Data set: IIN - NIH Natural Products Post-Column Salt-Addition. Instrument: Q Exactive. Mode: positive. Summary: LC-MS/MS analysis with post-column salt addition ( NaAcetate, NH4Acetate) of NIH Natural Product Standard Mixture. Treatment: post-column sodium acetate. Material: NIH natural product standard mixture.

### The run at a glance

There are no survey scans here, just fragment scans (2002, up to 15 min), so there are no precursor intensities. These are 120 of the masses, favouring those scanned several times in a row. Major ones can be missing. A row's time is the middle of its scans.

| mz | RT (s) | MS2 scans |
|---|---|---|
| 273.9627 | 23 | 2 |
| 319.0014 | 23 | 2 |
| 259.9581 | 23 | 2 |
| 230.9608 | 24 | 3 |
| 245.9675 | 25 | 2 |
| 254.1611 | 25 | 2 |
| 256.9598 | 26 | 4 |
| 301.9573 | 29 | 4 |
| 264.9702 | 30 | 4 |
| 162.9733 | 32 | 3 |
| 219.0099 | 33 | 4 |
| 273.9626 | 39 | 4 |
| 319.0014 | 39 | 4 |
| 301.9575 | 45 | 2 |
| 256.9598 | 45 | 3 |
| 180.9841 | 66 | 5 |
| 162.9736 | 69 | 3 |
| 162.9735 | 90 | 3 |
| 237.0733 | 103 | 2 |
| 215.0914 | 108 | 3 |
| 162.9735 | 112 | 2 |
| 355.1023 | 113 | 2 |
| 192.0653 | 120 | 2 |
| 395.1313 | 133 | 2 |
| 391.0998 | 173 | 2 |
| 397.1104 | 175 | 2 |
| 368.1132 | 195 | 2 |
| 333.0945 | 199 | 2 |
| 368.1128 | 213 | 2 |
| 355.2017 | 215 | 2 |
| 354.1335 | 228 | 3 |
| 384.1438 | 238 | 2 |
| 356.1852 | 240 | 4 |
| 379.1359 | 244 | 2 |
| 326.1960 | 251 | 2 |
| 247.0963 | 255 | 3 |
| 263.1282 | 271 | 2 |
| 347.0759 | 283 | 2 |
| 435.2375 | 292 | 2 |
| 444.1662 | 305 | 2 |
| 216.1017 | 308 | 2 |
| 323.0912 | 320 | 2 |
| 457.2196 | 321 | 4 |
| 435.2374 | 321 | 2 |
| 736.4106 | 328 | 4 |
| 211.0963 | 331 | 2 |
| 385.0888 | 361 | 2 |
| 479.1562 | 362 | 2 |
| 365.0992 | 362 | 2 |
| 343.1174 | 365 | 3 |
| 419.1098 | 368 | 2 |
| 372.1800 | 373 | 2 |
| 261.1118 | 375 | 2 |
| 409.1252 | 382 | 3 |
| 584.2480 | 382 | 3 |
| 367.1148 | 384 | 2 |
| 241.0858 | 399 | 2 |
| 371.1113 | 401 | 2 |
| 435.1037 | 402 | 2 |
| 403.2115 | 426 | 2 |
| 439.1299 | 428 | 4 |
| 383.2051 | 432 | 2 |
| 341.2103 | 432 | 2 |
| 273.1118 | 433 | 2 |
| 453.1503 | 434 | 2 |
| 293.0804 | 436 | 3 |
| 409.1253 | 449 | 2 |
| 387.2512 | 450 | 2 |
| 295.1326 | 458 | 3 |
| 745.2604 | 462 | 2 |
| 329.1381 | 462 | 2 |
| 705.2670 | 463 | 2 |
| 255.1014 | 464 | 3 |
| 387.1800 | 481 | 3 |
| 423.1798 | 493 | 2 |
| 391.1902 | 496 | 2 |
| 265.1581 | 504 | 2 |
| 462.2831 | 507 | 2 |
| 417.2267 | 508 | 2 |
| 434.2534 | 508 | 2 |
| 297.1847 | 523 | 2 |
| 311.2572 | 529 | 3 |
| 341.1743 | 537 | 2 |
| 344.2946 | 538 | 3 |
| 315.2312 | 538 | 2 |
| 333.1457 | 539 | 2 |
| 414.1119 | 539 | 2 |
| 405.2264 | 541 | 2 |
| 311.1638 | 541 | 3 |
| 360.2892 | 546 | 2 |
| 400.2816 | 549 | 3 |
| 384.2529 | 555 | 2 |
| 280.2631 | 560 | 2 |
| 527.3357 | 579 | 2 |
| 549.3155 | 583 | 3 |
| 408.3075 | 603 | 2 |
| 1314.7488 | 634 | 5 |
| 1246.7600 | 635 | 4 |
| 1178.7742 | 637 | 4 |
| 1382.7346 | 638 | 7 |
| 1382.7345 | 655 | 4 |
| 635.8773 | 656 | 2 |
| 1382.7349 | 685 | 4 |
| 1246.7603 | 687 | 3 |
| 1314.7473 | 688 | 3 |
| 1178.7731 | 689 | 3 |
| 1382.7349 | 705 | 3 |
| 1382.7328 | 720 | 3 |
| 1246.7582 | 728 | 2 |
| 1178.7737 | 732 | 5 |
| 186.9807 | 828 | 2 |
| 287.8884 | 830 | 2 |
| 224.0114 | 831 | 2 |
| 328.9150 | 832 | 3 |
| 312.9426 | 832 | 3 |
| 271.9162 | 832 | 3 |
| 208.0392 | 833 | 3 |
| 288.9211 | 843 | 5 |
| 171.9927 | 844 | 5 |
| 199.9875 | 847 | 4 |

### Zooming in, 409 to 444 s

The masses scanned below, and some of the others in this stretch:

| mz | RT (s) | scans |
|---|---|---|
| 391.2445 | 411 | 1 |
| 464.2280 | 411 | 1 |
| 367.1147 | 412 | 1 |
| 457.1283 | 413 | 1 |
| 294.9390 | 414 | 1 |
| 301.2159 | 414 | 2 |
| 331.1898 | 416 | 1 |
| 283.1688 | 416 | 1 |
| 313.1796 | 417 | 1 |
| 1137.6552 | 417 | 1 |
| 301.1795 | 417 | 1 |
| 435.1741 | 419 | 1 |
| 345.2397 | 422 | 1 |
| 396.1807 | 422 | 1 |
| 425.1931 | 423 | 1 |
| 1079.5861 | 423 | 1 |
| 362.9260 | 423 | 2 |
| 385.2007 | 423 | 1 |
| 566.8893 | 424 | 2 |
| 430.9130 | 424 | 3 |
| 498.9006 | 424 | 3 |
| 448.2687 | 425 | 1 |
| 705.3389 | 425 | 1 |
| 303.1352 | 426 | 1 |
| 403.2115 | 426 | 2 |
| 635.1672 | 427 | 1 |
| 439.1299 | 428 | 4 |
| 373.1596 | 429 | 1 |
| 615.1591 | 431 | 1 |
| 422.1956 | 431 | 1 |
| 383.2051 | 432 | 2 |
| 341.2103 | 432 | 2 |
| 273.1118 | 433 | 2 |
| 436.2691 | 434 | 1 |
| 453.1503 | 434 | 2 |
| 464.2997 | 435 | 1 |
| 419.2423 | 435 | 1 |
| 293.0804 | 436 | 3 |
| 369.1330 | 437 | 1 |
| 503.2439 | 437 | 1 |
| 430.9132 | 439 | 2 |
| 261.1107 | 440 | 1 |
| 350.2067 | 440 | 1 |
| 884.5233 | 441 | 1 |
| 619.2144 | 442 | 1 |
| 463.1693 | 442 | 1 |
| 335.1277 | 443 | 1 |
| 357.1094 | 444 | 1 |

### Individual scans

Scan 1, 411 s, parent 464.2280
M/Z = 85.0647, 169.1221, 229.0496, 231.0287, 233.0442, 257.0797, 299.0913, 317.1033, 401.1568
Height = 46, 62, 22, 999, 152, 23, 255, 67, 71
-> Ion C24H34NO8+, likely [M+NH4]+ of C24H30O8; structure open. Estimated probability 0.99.
Peaks:
  m/z 85.0647 C5H9O+
  m/z 169.1221 C10H17O2+
  m/z 231.0287 C12H7O5+
  m/z 233.0442 C12H9O5+
Candidates for C24H30O8 [M+NH4]+, with the chance of each:
  CCOC(C)(C)C(COc1c2occc2c(OC)c2ccc(=O)oc12)OC(=O)CC(C)C (in silico) (22%)
  something else (78%)

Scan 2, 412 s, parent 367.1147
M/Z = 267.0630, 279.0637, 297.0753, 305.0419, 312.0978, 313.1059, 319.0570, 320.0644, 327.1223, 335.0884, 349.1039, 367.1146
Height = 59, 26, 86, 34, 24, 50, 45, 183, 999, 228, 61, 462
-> Ion C19H20NaO6+, likely [M+Na]+ of C19H20O6; structure open. Estimated probability 0.94.
Peaks:
  m/z 267.0630 C14H12NaO4+
  m/z 297.0753 C17H13O5+
  m/z 313.1059 C18H17O5+ loss of CH3NaO
  m/z 327.1223 C19H19O5+ loss of HNaO
  m/z 335.0884 C18H16NaO5+ loss of CH4O
  m/z 349.1039 C19H18NaO5+ loss of H2O
  m/z 367.1146 precursor

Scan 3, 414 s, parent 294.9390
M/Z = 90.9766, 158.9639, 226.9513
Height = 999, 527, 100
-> Reads as salt cluster ion. Estimated probability 0.80.

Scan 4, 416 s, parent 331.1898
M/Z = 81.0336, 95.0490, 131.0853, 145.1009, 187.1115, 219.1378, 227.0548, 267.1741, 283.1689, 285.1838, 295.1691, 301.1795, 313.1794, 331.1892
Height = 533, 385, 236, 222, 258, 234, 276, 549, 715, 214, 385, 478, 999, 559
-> Ion formula C20H27O4+; adduct and structure open. Estimated probability 1.00.
Peaks:
  m/z 81.0336 C5H5O+
  m/z 95.0490 C6H7O+
  m/z 131.0853 C10H11+
  m/z 145.1009 C11H13+
  m/z 187.1115 C13H15O+
  m/z 219.1378 C14H19O2+
  m/z 267.1741 C19H23O+ loss of CH2O2 + H2O
  m/z 283.1689 C19H23O2+ loss of CH4O2
  m/z 285.1838 C19H25O2+ loss of CH2O2
  m/z 295.1691 C20H23O2+ loss of 2 H2O
  m/z 301.1795 C19H25O3+ loss of CH2O
  m/z 313.1794 C20H25O3+ loss of H2O
  m/z 331.1892 precursor

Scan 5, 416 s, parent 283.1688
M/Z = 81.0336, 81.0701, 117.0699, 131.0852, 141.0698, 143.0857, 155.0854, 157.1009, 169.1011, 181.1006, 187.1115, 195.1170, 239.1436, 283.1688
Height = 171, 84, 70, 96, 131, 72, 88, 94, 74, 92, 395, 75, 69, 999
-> Ion formula C19H23O2+; adduct and structure open. Estimated probability 0.99.
Peaks:
  m/z 81.0336 C5H5O+
  m/z 81.0701 C6H9+
  m/z 117.0699 C9H9+
  m/z 131.0852 C10H11+
  m/z 141.0698 C11H9+
  m/z 143.0857 C11H11+
  m/z 155.0854 C12H11+
  m/z 157.1009 C12H13+
  m/z 169.1011 C13H13+
  m/z 181.1006 C14H13+
  m/z 187.1115 C13H15O+ loss of C6H8O
  m/z 195.1170 C15H15+ loss of C4H8O2
  m/z 239.1436 C17H19O+ loss of C2H4O
  m/z 283.1688 precursor

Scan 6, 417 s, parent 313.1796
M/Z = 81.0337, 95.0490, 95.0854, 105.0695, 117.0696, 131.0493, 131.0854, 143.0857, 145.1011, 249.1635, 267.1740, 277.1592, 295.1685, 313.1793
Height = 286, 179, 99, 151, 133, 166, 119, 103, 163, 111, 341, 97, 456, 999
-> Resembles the [M+H]+ spectrum of 1-Naphthalenecarboxylic acid, 5-[2-(3-furanyl)ethyl]decahydro-1,4a-dimethyl-6-methylene-, (1S,4aS,5R)- (C=C1CCC2C(C)(C(=O)O)CCCC2(C)C1CCc1ccoc1, m/z 317.2111); the precursor differs by -H4. Formula C20H24O3, [M+H]+. The scaffold is a hypothesis.
Peaks:
  m/z 81.0337 C5H5O+
  m/z 95.0490 C6H7O+
  m/z 95.0854 C7H11+
  m/z 105.0695 C8H9+
  m/z 117.0696 C9H9+
  m/z 131.0493 C9H7O+
  m/z 131.0854 C10H11+
  m/z 143.0857 C11H11+
  m/z 145.1011 C11H13+
  m/z 249.1635 C19H21+ loss of CH2O2 + H2O
  m/z 267.1740 C19H23O+ loss of CH2O2
  m/z 277.1592 C20H21O+ loss of 2 H2O
  m/z 295.1685 C20H23O2+ loss of H2O
  m/z 313.1793 precursor

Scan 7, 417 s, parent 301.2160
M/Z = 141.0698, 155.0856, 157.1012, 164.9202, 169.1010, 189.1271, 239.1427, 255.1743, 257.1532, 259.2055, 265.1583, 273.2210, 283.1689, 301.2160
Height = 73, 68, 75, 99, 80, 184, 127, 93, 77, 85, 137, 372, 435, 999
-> Ion formula C20H29O2+; adduct and structure open. Estimated probability 1.00.
Peaks:
  m/z 141.0698 C11H9+
  m/z 155.0856 C12H11+
  m/z 157.1012 C12H13+
  m/z 169.1010 C13H13+
  m/z 189.1271 C13H17O+
  m/z 239.1427 C17H19O+
  m/z 255.1743 C18H23O+ loss of C2H6O
  m/z 257.1532 C17H21O2+ loss of C3H8
  m/z 259.2055 C18H27O+ loss of C2H2O
  m/z 273.2210 C19H29O+ loss of CO
  m/z 301.2160 precursor

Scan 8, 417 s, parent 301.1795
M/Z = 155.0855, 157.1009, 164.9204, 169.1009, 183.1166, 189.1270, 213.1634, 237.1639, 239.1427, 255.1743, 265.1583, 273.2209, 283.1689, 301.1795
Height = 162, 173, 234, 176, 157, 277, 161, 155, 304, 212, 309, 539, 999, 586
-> Ion formula C19H25O3+; adduct and structure open. Estimated probability 1.00.
Peaks:
  m/z 155.0855 C12H11+
  m/z 157.1009 C12H13+
  m/z 169.1009 C13H13+
  m/z 183.1166 C14H15+
  m/z 189.1270 C13H17O+
  m/z 213.1634 C16H21+ loss of C3H4O3
  m/z 237.1639 C18H21+ loss of CH2O2 + H2O
  m/z 239.1427 C17H19O+ loss of C2H6O2
  m/z 255.1743 C18H23O+ loss of CH2O2
  m/z 265.1583 C19H21O+ loss of 2 H2O
  m/z 283.1689 C19H23O2+ loss of H2O
  m/z 301.1795 precursor

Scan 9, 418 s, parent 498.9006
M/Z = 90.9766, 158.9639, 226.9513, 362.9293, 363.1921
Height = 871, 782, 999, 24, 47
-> Reads as salt cluster ion. Estimated probability 0.96.

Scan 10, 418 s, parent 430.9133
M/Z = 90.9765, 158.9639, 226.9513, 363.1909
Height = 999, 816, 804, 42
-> Reads as salt cluster ion. Estimated probability 0.84.

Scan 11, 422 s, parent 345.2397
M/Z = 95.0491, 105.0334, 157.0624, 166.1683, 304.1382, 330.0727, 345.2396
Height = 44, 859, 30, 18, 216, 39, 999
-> Best ion formula, uncertain: C20H34NaO3+. Another ion of the same compound would help confirm this. Estimated probability 0.76.
Peaks:
  m/z 95.0491 C6H7O+
  m/z 105.0334 C7H5O+
  m/z 345.2396 precursor

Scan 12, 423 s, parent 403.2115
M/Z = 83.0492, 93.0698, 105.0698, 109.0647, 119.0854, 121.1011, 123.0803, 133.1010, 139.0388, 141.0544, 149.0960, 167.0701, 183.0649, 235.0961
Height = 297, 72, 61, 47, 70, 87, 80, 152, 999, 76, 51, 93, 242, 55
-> Ion formula C23H31O6+; adduct and structure open. Estimated probability 1.00.
Peaks:
  m/z 83.0492 C5H7O+
  m/z 93.0698 C7H9+
  m/z 105.0698 C8H9+
  m/z 109.0647 C7H9O+
  m/z 119.0854 C9H11+
  m/z 121.1011 C9H13+
  m/z 123.0803 C8H11O+
  m/z 133.1010 C10H13+
  m/z 139.0388 C7H7O3+
  m/z 141.0544 C7H9O3+
  m/z 149.0960 C10H13O+
  m/z 167.0701 C9H11O3+
  m/z 183.0649 C9H11O4+
  m/z 235.0961 C13H15O4+

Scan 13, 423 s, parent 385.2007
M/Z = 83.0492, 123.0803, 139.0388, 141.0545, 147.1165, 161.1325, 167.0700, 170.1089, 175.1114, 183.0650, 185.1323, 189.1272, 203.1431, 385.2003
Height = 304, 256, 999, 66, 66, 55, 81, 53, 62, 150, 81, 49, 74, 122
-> Ion formula C23H29O5+; adduct and structure open. Estimated probability 1.00.
Peaks:
  m/z 83.0492 C5H7O+
  m/z 123.0803 C8H11O+
  m/z 139.0388 C7H7O3+
  m/z 141.0545 C7H9O3+
  m/z 147.1165 C11H15+
  m/z 161.1325 C12H17+
  m/z 167.0700 C9H11O3+
  m/z 175.1114 C12H15O+
  m/z 183.0650 C9H11O4+
  m/z 185.1323 C14H17+
  m/z 189.1272 C13H17O+
  m/z 203.1431 C14H19O+
  m/z 385.2003 precursor

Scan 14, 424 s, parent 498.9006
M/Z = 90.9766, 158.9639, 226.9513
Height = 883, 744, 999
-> Reads as salt cluster ion. Estimated probability 0.96.

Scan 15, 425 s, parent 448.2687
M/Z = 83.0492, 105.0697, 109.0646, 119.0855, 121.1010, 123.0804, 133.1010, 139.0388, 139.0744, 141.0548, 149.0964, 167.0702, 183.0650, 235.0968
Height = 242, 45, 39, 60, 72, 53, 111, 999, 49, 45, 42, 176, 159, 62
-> Ion C25H38NO6+, likely [M+NH4]+ of C25H34O6; structure open. Estimated probability 0.97.
Peaks:
  m/z 83.0492 C5H7O+
  m/z 105.0697 C8H9+
  m/z 119.0855 C9H11+
  m/z 121.1010 C9H13+
  m/z 123.0804 C8H11O+
  m/z 133.1010 C10H13+
  m/z 139.0388 C7H7O3+
  m/z 139.0744 C8H11O2+
  m/z 141.0548 C7H9O3+
  m/z 149.0964 C10H13O+
  m/z 167.0702 C9H11O3+
  m/z 183.0650 C9H11O4+
  m/z 235.0968 C13H15O4+

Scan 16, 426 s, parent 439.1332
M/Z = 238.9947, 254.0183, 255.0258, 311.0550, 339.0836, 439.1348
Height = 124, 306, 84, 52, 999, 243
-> No annotation.

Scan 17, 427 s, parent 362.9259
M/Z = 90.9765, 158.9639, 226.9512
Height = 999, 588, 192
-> Reads as salt cluster ion. Estimated probability 0.80.

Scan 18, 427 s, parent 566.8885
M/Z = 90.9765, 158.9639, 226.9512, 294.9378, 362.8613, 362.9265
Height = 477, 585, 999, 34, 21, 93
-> Reads as salt cluster ion. Estimated probability 0.80.

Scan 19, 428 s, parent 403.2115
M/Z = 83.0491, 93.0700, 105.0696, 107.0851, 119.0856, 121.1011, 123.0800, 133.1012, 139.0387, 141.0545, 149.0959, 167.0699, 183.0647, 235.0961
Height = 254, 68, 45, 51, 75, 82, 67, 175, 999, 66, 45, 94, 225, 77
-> Ion C23H31O6+, likely [M+H]+ of C23H30O6; structure open. Estimated probability 0.72.
Peaks:
  m/z 83.0491 C5H7O+
  m/z 93.0700 C7H9+
  m/z 105.0696 C8H9+
  m/z 107.0851 C8H11+
  m/z 119.0856 C9H11+
  m/z 121.1011 C9H13+
  m/z 123.0800 C8H11O+
  m/z 133.1012 C10H13+
  m/z 139.0387 C7H7O3+
  m/z 141.0545 C7H9O3+
  m/z 149.0959 C10H13O+
  m/z 167.0699 C9H11O3+
  m/z 183.0647 C9H11O4+
  m/z 235.0961 C13H15O4+
Candidates, with the chance of each:
  COc1cc(=O)oc(C2(C)OC2C(C)=CC(C)=CC2(C)OC(C)C3(C)OC23)c1C as [M+H]+ (18%)
  COc1cc(=O)oc(C(C)=CC(C)(O)C(O)C(C)=CC2(C)OC(C)C3(C)OC23)c1C as [M+H-H2O]+ (5%)
  COc1cc(=O)oc(C(C)(O)C(O)C(C)=CC(C)=CC2(C)OC(C)C3(C)OC23)c1C as [M+H-H2O]+ (5%)
  something else (72%)

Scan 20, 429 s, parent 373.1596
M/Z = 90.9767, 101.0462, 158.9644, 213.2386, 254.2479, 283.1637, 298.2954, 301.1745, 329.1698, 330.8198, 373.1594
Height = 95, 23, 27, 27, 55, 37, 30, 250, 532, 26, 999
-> Candidate ion formulas, none certain: C18H30O4PS+, score 0.13. Losses from the precursor: CO2 to 329.1698.

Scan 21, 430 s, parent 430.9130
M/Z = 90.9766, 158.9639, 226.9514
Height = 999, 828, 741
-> Reads as salt cluster ion. Estimated probability 0.84.

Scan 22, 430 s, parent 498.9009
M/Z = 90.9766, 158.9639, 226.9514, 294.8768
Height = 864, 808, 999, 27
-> Reads as salt cluster ion. Estimated probability 0.96.

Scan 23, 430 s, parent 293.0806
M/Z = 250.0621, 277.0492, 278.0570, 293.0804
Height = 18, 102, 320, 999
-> [M+H]+ of C18H12O4; best candidate, uncertain: karanjin, COc1c(-c2ccccc2)oc2c(ccc3occc32)c1=O. Estimated probability 0.53.
Peaks:
  m/z 277.0492 C17H9O4+ loss of CH4
  m/z 278.0570 C17H10O4+•
  m/z 293.0804 precursor
Candidates for C18H12O4 [M+H]+, with the chance of each:
  karanjin, COc1c(-c2ccccc2)oc2c(ccc3occc32)c1=O (53%)
  7-methoxy-8-phenylfuro[3,2-h]chromen-6-one, COc1c(-c2ccccc2)oc2c(ccc3ccoc32)c1=O (13%)
  Ponganone XI, COc1c(-c2ccccc2)oc2cc3occc3cc2c1=O (9%)
  CCc1c(C2=C=CC=C2)oc2c(cc(O)c3occc32)c1=O (in silico) (4%)
  something else (21%)

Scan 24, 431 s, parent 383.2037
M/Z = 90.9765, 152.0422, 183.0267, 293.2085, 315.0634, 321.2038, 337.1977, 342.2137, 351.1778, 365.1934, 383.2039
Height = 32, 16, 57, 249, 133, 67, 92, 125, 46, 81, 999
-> [M+Na]+ of C18H32O7; a weak lead is CCCCCCCCCCC(C(=O)O)C(O)(CCC(=O)OC)C(=O)O or something close to it. A better scan would help confirm this. Estimated probability 0.55.
Peaks:
  m/z 183.0267 C6H8NaO5+
  m/z 293.2085 C16H30NaO3+ loss of C2H2O4
  m/z 321.2038 C17H30NaO4+ loss of CH2O3
  m/z 337.1977 C17H30NaO5+ loss of CH2O2
  m/z 351.1778 C17H28NaO6+ loss of CH4O
  m/z 365.1934 C18H30NaO6+ loss of H2O
  m/z 383.2039 precursor
Candidates for C18H32O7 [M+Na]+, with the chance of each:
  CCCCCCCCCCC(C(=O)O)C(O)(CCC(=O)OC)C(=O)O (26%)
  2-(6-ethoxycarbonylundecan-6-yl)-2-hydroxybutanedioic acid, CCCCCC(CCCCC)(C(=O)OCC)C(O)(CC(=O)O)C(=O)O (5%)
  3,5-diethyl-4-hydroxyundecane-2,3,4-tricarboxylic acid, CCCCCCC(CC)(C(=O)O)C(O)(C(=O)O)C(CC)(CC)C(=O)O (3%)
  something else (66%)

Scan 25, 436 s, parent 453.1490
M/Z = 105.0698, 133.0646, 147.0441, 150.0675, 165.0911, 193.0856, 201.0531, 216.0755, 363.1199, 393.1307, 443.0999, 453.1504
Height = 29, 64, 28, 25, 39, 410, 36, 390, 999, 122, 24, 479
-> Candidate ion formulas, none certain: C16H31NaO11P+, score 0.36.

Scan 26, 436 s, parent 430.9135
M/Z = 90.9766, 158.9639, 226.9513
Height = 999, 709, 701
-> Reads as salt cluster ion. Estimated probability 0.84.

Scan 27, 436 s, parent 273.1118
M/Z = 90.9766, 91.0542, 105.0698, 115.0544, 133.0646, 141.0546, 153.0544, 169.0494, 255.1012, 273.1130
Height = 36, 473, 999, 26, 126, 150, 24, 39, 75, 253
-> Ion C16H17O4+, likely [M+H]+ of C16H16O4; structure open. Estimated probability 1.00.
Peaks:
  m/z 91.0542 C7H7+
  m/z 105.0698 C8H9+
  m/z 133.0646 C9H9O+
  m/z 141.0546 C7H9O3+
  m/z 255.1012 C16H15O3+ loss of H2O
  m/z 273.1130 precursor

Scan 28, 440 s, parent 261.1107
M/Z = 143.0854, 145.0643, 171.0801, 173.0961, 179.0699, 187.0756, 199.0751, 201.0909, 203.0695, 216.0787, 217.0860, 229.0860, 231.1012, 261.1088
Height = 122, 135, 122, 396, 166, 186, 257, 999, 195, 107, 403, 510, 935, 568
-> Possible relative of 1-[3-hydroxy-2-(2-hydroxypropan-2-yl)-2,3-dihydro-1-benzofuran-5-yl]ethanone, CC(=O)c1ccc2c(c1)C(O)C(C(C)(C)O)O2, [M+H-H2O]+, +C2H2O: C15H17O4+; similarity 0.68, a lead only. Losses from the precursor: CH2O to 231.1012.

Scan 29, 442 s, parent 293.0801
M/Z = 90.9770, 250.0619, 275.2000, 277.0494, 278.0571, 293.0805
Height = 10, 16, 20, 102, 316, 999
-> [M+H]+ of C18H12O4; best candidate, uncertain: karanjin, COc1c(-c2ccccc2)oc2c(ccc3occc32)c1=O. Estimated probability 0.53. Class: Flavonoids.
Peaks:
  m/z 277.0494 C17H9O4+ loss of CH4
  m/z 278.0571 C17H10O4+•
  m/z 293.0805 precursor
Candidates for C18H12O4 [M+H]+, with the chance of each:
  karanjin, COc1c(-c2ccccc2)oc2c(ccc3occc32)c1=O (53%)
  7-methoxy-8-phenylfuro[3,2-h]chromen-6-one, COc1c(-c2ccccc2)oc2c(ccc3ccoc32)c1=O (13%)
  Ponganone XI, COc1c(-c2ccccc2)oc2cc3occc3cc2c1=O (9%)
  CCc1c(C2=C=CC=C2)oc2c(cc(O)c3occc32)c1=O (in silico) (4%)
  something else (21%)

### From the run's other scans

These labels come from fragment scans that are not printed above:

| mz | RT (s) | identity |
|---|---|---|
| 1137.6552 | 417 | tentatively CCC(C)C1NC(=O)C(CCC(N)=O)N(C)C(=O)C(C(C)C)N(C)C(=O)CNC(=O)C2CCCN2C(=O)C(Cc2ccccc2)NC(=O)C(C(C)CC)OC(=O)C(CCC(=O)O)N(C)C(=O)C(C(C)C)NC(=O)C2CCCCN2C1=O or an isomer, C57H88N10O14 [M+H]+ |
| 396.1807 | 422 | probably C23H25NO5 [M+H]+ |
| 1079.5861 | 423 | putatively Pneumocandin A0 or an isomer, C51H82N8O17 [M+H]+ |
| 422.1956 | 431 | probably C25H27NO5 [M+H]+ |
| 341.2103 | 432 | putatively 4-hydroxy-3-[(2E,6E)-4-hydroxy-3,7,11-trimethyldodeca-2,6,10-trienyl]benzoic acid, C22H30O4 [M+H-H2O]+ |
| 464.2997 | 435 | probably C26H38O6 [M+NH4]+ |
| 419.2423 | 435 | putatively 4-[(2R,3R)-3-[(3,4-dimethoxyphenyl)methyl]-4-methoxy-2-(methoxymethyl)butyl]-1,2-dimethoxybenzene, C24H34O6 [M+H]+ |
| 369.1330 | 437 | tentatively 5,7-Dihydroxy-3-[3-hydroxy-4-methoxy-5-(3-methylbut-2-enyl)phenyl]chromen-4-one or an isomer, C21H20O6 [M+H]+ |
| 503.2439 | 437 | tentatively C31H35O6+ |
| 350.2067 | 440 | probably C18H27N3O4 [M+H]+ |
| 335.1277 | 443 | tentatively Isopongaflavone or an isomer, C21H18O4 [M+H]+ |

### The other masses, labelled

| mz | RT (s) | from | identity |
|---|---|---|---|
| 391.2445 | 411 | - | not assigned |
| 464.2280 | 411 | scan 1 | probably C24H30O8 [M+NH4]+ |
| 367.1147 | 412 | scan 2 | probably C19H20O6 [M+Na]+ |
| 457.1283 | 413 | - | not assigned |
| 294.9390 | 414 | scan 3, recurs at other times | probably a salt cluster ion (perhaps background, or a peak's tail) |
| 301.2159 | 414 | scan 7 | C20H29O2+ |
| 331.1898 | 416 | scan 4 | C20H27O4+ |
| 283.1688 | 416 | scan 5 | C19H23O2+ |
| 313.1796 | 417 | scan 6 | probably C20H24O3 [M+H]+ |
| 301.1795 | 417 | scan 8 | C19H25O3+ |
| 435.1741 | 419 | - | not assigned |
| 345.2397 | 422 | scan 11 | tentatively C20H34NaO3+ |
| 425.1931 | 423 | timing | probably [M+Na]+ of the molecule that gives 403.2115 (C23H30O6) |
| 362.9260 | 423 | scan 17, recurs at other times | probably a salt cluster ion (perhaps background, or a peak's tail) |
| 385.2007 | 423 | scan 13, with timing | probably [M+H-H2O]+ of the molecule that gives 403.2115 (C23H30O6) |
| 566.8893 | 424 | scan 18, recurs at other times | probably a salt cluster ion (perhaps background, or a peak's tail) |
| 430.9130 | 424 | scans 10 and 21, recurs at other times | probably a salt cluster ion (perhaps background, or a peak's tail) |
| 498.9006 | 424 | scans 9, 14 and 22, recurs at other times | probably a salt cluster ion (perhaps background, or a peak's tail) |
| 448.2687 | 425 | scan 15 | probably C25H34O6 [M+NH4]+ |
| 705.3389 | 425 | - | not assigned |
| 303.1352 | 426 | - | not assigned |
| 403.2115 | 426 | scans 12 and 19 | probably C23H30O6 [M+H]+ |
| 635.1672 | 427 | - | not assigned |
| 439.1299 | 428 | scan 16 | not assigned |
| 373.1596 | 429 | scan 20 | not assigned |
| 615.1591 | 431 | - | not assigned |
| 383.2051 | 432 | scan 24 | tentatively CCCCCCCCCCC(C(=O)O)C(O)(CCC(=O)OC)C(=O)O or an isomer, C18H32O7 [M+Na]+ |
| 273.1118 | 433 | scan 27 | probably C16H16O4 [M+H]+ |
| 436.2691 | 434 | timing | probably [M+NH4]+ of the molecule that gives 419.2423 (C24H34O6) |
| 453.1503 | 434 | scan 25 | not assigned |
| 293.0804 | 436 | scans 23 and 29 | tentatively karanjin, C18H12O4 [M+H]+ |
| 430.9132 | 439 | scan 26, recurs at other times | probably a salt cluster ion (perhaps background, or a peak's tail) |
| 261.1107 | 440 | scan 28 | not assigned |
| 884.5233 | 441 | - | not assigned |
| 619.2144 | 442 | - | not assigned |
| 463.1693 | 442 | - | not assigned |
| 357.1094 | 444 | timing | probably [M+Na]+ of the molecule that gives 335.1277 (tentatively Isopongaflavone or an isomer) |

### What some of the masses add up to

- At 426 s, 3 masses probably come from one molecule, C23H30O6: 403.2115 [M+H]+, 425.1931 [M+Na]+ and 385.2007 [M+H-H2O]+.
- At 435 s, 2 masses probably come from one molecule, putatively 4-[(2R,3R)-3-[(3,4-dimethoxyphenyl)methyl]-4-methoxy-2-(methoxymethyl)butyl]-1,2-dimethoxybenzene (C24H34O6): 419.2423 [M+H]+ and 436.2691 [M+NH4]+.
- At 443 s, 2 masses probably come from one molecule, tentatively Isopongaflavone or an isomer (C21H18O4): 335.1277 [M+H]+ and 357.1094 [M+Na]+.